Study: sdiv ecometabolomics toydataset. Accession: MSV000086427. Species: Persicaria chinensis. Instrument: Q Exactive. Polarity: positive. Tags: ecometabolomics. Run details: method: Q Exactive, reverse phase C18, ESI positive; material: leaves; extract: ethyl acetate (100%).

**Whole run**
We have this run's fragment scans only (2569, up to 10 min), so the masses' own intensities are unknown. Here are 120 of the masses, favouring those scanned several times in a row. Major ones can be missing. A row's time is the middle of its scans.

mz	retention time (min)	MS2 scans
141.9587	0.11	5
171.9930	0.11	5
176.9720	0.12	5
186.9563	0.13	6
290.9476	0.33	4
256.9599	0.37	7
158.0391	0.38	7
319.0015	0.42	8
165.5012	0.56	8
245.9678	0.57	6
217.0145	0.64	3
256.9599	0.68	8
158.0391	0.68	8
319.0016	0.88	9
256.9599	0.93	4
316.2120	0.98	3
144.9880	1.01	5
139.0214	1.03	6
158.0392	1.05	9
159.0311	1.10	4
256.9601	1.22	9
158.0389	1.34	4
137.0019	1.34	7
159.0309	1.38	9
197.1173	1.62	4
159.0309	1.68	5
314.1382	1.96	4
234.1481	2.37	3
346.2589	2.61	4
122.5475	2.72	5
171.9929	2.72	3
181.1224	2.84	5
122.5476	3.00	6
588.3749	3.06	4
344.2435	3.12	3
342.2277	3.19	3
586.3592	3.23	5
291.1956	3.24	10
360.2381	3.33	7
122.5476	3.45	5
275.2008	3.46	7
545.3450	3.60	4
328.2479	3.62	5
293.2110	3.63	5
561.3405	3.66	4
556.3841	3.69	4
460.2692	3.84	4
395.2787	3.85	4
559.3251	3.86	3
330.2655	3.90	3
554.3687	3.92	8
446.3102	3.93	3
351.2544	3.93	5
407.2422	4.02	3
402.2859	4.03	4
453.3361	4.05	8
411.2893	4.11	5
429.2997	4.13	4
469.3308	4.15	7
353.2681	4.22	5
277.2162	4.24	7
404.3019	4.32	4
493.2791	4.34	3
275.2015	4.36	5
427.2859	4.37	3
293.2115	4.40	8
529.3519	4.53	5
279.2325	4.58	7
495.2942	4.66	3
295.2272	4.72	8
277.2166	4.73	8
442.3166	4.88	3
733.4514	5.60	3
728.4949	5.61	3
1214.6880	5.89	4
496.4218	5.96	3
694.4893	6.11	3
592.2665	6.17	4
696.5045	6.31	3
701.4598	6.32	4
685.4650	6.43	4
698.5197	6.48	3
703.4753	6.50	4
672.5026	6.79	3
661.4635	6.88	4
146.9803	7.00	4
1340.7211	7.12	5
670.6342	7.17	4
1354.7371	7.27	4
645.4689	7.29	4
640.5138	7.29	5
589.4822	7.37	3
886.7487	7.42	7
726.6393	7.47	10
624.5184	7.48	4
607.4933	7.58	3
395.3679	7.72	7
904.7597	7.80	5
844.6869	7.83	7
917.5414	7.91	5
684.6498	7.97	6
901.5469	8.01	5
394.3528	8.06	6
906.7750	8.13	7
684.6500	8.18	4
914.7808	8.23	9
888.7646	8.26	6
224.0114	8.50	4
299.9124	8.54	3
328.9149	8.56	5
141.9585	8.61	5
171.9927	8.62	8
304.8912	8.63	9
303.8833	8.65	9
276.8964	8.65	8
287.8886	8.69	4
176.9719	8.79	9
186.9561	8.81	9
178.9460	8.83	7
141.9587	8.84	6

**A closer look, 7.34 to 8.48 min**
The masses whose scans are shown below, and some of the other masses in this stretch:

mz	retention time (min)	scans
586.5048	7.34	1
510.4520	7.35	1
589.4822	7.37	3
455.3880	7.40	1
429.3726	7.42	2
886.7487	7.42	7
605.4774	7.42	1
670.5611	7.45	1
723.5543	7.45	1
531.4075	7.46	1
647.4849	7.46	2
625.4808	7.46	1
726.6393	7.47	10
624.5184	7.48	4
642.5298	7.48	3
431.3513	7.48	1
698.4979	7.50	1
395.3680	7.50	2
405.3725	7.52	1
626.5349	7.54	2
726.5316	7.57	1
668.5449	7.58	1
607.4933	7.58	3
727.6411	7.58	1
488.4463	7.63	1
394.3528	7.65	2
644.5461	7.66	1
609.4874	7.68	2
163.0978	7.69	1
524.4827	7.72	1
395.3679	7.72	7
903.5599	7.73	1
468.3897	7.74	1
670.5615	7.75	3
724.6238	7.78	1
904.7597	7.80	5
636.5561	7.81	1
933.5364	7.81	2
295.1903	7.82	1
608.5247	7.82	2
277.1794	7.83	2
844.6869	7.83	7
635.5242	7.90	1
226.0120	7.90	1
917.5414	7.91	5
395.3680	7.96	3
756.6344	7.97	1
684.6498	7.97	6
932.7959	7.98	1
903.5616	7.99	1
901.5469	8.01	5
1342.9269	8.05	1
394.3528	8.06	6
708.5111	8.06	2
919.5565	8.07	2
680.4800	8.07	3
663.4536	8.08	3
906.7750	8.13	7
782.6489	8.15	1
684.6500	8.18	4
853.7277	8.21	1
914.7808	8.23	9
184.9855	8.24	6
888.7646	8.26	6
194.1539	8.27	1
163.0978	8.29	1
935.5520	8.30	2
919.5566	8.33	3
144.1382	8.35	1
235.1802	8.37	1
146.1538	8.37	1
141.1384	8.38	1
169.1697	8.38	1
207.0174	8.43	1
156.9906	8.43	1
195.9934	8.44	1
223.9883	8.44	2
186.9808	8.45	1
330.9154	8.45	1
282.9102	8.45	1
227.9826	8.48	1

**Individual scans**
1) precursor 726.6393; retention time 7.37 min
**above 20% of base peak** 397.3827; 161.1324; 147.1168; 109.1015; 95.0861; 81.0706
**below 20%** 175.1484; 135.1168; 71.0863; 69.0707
Likely formula C47H80O4 ([M+NH4]+, ion C47H84NO4+). Class: Steroids and steroid derivatives.

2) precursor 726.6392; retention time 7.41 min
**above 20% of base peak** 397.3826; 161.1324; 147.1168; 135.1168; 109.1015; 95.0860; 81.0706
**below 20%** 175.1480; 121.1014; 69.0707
Likely formula C47H80O4 ([M+NH4]+, ion C47H84NO4+).

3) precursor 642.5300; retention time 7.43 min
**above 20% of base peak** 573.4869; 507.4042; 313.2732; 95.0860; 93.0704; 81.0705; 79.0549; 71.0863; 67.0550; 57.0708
Tentative composition C37H72NO7+. This scan alone may not settle the call.

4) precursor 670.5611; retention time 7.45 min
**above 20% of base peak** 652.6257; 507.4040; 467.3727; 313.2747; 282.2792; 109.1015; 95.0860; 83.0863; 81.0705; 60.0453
Tentative composition C39H76NO7+.

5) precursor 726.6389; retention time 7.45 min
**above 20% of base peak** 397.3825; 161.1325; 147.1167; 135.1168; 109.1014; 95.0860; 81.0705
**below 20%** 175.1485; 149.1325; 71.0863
Likely formula C47H80O4 ([M+NH4]+, ion C47H84NO4+). Class: Steroids and steroid derivatives.

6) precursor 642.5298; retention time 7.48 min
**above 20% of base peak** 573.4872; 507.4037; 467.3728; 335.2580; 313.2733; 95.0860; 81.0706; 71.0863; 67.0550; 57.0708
Tentative composition C37H72NO7+.

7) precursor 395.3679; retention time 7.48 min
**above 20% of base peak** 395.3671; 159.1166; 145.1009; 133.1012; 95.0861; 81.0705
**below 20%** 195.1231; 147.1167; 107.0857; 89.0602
Likely formula C29H50O2 ([M+H-2H2O]+, ion C29H47+). Class: Steroids and steroid derivatives.

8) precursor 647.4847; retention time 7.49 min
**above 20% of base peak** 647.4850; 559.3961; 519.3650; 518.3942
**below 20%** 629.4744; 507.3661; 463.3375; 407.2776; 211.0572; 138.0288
Losses from the precursor: H2O to 629.4744. Likely formula C37H68O7 ([M+Na]+, ion C37H68NaO7+). Class: Fatty Acyls.
Candidates for C37H68O7 [M+Na]+, with the chance of each: Squamoxinone, CCCCCCCCCCCCC(O)C1CCC(C(O)CCCCCC(O)CCCCCCC2CC(CC(C)=O)C(=O)O2)O1 12%; Dihydrobullatacin, CCCCCCCCCCC(O)C1CCC(C2CCC(C(O)CCCCCCCCCCC(O)CC3CC(C)OC3=O)O2)O1 7%; CCCCCCCCCCCCCCC(O)C1CCC(C(O)CCCCC(O)CCCCCC2CC(CC(C)=O)C(=O)O2)O1 6%; CCCCCCCCCCC(O)C1CCC(C2CCC(C(O)CCCCCCCCCCC3CC(CC(C)O)C(=O)O3)O2)O1 6%; none of these 69%

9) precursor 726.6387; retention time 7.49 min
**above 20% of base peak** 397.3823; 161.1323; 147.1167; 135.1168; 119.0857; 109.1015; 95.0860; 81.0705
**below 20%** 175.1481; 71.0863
Likely formula C47H80O4 ([M+NH4]+, ion C47H84NO4+). Class: Steroids and steroid derivatives.

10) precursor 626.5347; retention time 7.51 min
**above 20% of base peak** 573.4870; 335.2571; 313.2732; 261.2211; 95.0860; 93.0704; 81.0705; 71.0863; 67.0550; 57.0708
Tentative composition C37H72NO6+.

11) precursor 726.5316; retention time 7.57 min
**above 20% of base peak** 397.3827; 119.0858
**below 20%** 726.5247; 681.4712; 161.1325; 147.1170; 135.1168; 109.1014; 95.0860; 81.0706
Small ions: 161.1325 C12H17+, 147.1170 C11H15+, 135.1168 C10H15+, 119.0858 C9H11+, 95.0860 C7H11+. Tentative formulas, best first: C44H72NO7+ 0.40. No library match.

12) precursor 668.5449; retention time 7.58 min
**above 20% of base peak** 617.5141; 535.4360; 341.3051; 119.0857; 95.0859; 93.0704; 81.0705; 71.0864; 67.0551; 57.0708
Tentative composition C39H74NO7+.

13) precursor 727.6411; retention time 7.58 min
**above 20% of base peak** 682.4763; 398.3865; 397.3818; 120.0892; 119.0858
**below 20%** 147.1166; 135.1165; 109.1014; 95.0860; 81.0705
Tentatively the lipid CE 20:2;O2 (C47H80O4, [M+NH4]+). What was isolated is the M+1 isotope of that ion.

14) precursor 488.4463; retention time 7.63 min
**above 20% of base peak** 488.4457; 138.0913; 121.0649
N-Tetracosanoyltyramine, C32H57NO2, [M+H]+, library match (level 2). SMILES CCCCCCCCCCCCCCCCCCCCCCCC(=O)NCCc1ccc(O)cc1 Chain isomers are possible. (Phenols)

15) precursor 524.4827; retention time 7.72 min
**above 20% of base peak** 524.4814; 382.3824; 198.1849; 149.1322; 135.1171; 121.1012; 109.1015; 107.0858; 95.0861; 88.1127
Tentatively the lipid NAE 34:5 (C36H63NO2, [M+H-H2O]+).

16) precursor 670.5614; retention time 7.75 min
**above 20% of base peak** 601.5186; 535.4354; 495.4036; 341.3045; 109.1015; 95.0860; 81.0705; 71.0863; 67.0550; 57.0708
Composition C39H76NO7+; not identified further.

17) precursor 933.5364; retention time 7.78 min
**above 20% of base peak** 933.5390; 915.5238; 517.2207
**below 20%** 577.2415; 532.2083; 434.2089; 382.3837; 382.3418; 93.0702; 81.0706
Losses from the precursor: H2O to 915.5238. Small ions: 93.0702 C7H9+, 81.0706 C6H9+. Formula: undetermined. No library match.

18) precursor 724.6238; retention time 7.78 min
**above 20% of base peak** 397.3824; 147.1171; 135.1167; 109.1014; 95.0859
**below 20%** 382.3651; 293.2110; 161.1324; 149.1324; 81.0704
Small ions: 147.1171 C11H15+, 135.1167 C10H15+, 109.1014 C8H13+, 95.0859 C7H11+, 81.0704 C6H9+. Tentative formulas, best first: C47H82NO4+ 0.51. Top candidate: [M+NH4]+ of C47H78O4. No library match.

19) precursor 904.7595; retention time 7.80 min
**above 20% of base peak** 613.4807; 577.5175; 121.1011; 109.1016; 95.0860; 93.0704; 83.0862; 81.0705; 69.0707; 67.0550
Tentative composition C55H102NO8+.

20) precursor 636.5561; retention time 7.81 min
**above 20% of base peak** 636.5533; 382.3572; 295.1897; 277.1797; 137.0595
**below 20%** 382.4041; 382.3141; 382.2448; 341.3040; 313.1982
Tentative composition C39H74NO5+.

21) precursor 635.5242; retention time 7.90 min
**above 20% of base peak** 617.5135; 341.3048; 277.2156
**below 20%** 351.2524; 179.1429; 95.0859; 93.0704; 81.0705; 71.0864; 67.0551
Tentative composition C39H71O6+.

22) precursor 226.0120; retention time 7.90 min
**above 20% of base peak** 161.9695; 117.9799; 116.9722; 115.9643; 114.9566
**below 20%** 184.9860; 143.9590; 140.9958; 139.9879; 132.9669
Reads as inorganic or metal-containing ion.

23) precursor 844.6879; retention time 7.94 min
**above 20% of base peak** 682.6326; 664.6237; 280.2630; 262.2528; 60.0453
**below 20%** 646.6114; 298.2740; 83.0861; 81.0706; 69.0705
Losses from the precursor: C6H10O5 to 682.6326, C6H12O6 to 664.6237. Tentatively the lipid HexCer 42:1;O4 (C48H93NO10, [M+H]+).

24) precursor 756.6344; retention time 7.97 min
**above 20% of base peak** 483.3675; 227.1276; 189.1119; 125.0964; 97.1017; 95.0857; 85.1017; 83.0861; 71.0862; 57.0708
Likely formula C44H82O8 ([M+NH4]+, ion C44H86NO8+).
Candidates for C44H82O8 [M+NH4]+, with the chance of each: CCCCCCCCCCCCCCCC(=O)OCC(COC(=O)CCCCCCCCCCCCCCC)OC(=O)CC(C)CCC(C)C(=O)O 5%; none of these 95%

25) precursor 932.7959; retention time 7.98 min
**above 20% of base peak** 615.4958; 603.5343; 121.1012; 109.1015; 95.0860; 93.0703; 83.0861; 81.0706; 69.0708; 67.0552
Tentative composition C57H106NO8+.

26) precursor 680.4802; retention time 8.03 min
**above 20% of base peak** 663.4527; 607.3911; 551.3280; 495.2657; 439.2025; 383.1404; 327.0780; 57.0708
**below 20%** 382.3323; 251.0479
Losses from the precursor: NH3 to 663.4527. Likely Tris(2,4-di-tert-butylphenyl)phosphate, CC(C)(C)c1ccc(OP(=O)(Oc2ccc(C(C)(C)C)cc2C(C)(C)C)Oc2ccc(C(C)(C)C)cc2C(C)(C)C)c(C(C)(C)C)c1 (C42H63O4P, [M+NH4]+). Class: Organic phosphoric acids and derivatives.
Candidates for C42H63O4P [M+NH4]+, with the chance of each: Tris(2,4-di-tert-butylphenyl)phosphate, CC(C)(C)c1ccc(OP(=O)(Oc2ccc(C(C)(C)C)cc2C(C)(C)C)Oc2ccc(C(C)(C)C)cc2C(C)(C)C)c(C(C)(C)C)c1 83%; none of these 17%

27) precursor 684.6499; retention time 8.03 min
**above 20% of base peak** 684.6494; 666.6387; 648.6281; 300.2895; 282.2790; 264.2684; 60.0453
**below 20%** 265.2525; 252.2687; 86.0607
Likely formula C42H85NO5 ([M+H]+, ion C42H86NO5+). Class: Sphingolipids.

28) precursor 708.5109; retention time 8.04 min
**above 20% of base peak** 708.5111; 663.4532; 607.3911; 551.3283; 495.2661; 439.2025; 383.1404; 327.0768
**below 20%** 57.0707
Losses from the precursor: C2H7N to 663.4532. Small ions: 57.0707 C4H9+. Formula: undetermined. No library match.

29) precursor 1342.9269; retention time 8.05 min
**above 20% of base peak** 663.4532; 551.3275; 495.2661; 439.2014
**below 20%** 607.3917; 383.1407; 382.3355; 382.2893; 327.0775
Appears at about the same time as scan 26, and together they fit one molecule, C42H63O4P, as [M+NH4]+ there and [2M+NH4]+ here. That would make the ion C84H130NO8P2+.

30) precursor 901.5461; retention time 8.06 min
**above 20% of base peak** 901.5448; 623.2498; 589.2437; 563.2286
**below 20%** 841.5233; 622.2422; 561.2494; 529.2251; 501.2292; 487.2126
Losses from the precursor: C2H4O2 to 841.5233. Likely formula C55H72N4O7 ([M+H]+, ion C55H73N4O7+). Class: Tetrapyrroles and derivatives.
Candidates for C55H72N4O7 [M+H]+, with the chance of each: C=CC1=C(C)C2=NC1=CC1=NC(=C(CC)C1=CO)C=c1[nH]c3c(c1C)C(=O)C(O)(C(=O)OC)C=3C1=NC(=C2)C(C)C1CCC(=O)OCC=C(C)CCCC(C)CCCC(C)CCCC(C)C 14%; C=CC1=C(C)C2=NC1=CC1=NC(=CC3=NC4=C(C5=NC(=C2)C(C)C5CCC(=O)OCC=C(C)CCCC(C)CCCC(C)CCCC(C)C)C(O)(C(=O)OC)OC(=O)C4=C3C)C(CC)=C1C (in silico) 4%; none of these 82%

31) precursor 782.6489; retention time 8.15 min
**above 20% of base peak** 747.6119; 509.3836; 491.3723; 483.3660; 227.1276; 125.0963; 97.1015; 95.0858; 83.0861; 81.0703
Losses from the precursor: H2O + NH3 to 747.6119. Small ions: 97.1015 C7H13+, 95.0858 C7H11+, 83.0861 C6H11+, 81.0703 C6H9+. Formula: undetermined. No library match.

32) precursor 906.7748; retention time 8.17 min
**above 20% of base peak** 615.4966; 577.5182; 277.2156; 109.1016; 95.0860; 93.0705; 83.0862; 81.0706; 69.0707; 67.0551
Tentative composition C55H104NO8+.

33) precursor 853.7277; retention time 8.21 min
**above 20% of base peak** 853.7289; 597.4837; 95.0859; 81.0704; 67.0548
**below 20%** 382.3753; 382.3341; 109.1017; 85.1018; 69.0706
Small ions: 95.0859 C7H11+, 85.1018 C6H13+, 81.0704 C6H9+, 69.0706 C5H9+, 67.0548 C5H7+. Formula: undetermined. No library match.

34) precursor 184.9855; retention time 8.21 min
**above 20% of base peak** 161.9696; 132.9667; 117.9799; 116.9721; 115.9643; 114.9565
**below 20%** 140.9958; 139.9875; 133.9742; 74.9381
Reads as inorganic or metal-containing ion.

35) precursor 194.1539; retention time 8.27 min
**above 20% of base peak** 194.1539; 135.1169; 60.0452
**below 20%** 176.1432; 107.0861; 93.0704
Likely formula C12H19NO ([M+H]+, ion C12H20NO+).
Candidates for C12H19NO [M+H]+, with the chance of each: N-(1-adamantyl)acetamide, CC(=O)NC12CC3CC(CC(C3)C1)C2 6%; N-(4,7,7-trimethyl-3-bicyclo[4.1.0]hept-4-enyl)acetamide, CC(=O)NC1CC2C(C=C1C)C2(C)C 4%; none of these 90%

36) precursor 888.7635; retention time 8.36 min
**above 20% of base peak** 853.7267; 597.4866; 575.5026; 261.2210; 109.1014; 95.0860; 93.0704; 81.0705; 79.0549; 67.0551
Losses from the precursor: H2O + NH3 to 853.7267. Tentative composition C55H102NO7+.

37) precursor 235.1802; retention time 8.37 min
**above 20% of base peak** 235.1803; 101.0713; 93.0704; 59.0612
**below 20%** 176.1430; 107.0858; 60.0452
Composition C14H23N2O+; not identified further.

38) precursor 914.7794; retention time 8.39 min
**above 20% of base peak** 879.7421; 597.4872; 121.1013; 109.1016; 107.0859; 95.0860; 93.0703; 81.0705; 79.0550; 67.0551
Losses from the precursor: H2O + NH3 to 879.7421. Likely formula C57H100O7 ([M+NH4]+, ion C57H104NO7+). Class: Glycerolipids.

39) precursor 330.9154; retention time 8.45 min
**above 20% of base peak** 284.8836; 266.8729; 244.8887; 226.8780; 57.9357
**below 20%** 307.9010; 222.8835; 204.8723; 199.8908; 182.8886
Reads as inorganic or metal-containing ion.

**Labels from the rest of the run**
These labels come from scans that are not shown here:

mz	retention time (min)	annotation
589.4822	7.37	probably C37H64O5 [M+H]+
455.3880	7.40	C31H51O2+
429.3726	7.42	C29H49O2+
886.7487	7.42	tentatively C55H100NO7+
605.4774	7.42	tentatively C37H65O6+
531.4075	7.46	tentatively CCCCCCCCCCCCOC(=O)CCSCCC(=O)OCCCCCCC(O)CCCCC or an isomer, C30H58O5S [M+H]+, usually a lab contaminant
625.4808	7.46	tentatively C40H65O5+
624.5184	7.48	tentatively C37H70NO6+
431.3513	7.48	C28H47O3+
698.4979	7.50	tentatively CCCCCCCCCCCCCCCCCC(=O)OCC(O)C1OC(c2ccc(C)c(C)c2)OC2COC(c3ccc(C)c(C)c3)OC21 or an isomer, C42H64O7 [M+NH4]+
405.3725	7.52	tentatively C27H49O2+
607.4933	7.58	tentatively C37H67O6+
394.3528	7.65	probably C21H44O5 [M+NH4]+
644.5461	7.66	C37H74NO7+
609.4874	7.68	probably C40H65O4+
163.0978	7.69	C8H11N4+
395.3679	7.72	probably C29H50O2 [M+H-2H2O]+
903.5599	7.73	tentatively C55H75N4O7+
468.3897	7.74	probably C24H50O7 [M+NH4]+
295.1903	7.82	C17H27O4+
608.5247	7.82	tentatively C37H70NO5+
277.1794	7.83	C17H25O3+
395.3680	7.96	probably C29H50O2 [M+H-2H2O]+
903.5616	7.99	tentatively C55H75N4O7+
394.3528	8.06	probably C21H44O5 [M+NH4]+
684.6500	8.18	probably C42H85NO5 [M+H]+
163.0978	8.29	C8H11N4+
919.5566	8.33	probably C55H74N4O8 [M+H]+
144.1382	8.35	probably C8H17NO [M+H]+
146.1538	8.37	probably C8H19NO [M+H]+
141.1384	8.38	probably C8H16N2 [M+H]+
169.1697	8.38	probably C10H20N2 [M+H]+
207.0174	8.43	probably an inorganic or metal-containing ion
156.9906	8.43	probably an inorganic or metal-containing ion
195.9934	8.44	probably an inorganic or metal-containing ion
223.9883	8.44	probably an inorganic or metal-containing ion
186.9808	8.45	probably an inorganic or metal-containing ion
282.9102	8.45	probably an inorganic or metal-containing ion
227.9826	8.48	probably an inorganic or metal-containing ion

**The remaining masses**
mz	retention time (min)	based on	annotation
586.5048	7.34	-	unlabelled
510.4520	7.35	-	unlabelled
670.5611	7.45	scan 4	tentatively C39H76NO7+
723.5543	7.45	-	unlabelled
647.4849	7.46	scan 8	probably C37H68O7 [M+Na]+
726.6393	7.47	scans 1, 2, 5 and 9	probably C47H80O4 [M+NH4]+
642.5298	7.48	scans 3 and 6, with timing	probably [M+NH4]+ of the molecule that gives 647.4849 (C37H68O7)
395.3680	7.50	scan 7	probably C29H50O2 [M+H-2H2O]+
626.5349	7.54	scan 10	tentatively C37H72NO6+
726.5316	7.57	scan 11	unlabelled
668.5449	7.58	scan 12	tentatively C39H74NO7+
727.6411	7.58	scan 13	perhaps an isotope peak of C47H84NO4+
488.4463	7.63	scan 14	putatively N-Tetracosanoyltyramine or an isomer, C32H57NO2 [M+H]+
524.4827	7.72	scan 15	tentatively NAE 34:5, C36H63NO2 [M+H-H2O]+
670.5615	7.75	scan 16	C39H76NO7+
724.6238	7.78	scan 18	unlabelled
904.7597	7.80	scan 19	tentatively C55H102NO8+
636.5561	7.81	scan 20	tentatively C39H74NO5+
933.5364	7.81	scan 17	unlabelled
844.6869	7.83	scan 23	tentatively HexCer 42:1;O4, C48H93NO10 [M+H]+
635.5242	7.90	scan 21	tentatively C39H71O6+
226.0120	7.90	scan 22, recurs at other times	probably an inorganic or metal-containing ion (perhaps background, or a peak's tail)
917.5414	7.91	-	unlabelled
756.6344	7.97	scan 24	probably C44H82O8 [M+NH4]+
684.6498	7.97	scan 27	probably C42H85NO5 [M+H]+
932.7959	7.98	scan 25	tentatively C57H106NO8+
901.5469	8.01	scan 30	probably C55H72N4O7 [M+H]+
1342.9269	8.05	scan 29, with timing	probably [2M+NH4]+ of the molecule that gives 680.4800 (likely Tris(2,4-di-tert-butylphenyl)phosphate), usually a lab contaminant
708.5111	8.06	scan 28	unlabelled
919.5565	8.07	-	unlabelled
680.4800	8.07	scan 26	likely Tris(2,4-di-tert-butylphenyl)phosphate, C42H63O4P [M+NH4]+, usually a lab contaminant
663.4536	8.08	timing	probably [M+H]+ of the molecule that gives 680.4800 (likely Tris(2,4-di-tert-butylphenyl)phosphate), usually a lab contaminant
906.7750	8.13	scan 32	tentatively C55H104NO8+
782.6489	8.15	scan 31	unlabelled
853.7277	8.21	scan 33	unlabelled
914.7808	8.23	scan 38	probably C57H100O7 [M+NH4]+
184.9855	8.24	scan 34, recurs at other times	probably an inorganic or metal-containing ion (perhaps background, or a peak's tail)
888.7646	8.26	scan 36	tentatively C55H102NO7+
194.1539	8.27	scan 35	probably C12H19NO [M+H]+
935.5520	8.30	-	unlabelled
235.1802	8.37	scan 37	C14H23N2O+
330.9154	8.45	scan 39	probably an inorganic or metal-containing ion

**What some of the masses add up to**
- At 7.46 min, 2 masses probably come from one molecule, C37H68O7: 647.4849 [M+Na]+ and 642.5298 [M+NH4]+.
- At 8.07 min, 3 masses probably come from one molecule, likely Tris(2,4-di-tert-butylphenyl)phosphate (C42H63O4P), usually a lab contaminant: 680.4800 [M+NH4]+, 663.4536 [M+H]+ and 1342.9269 [2M+NH4]+.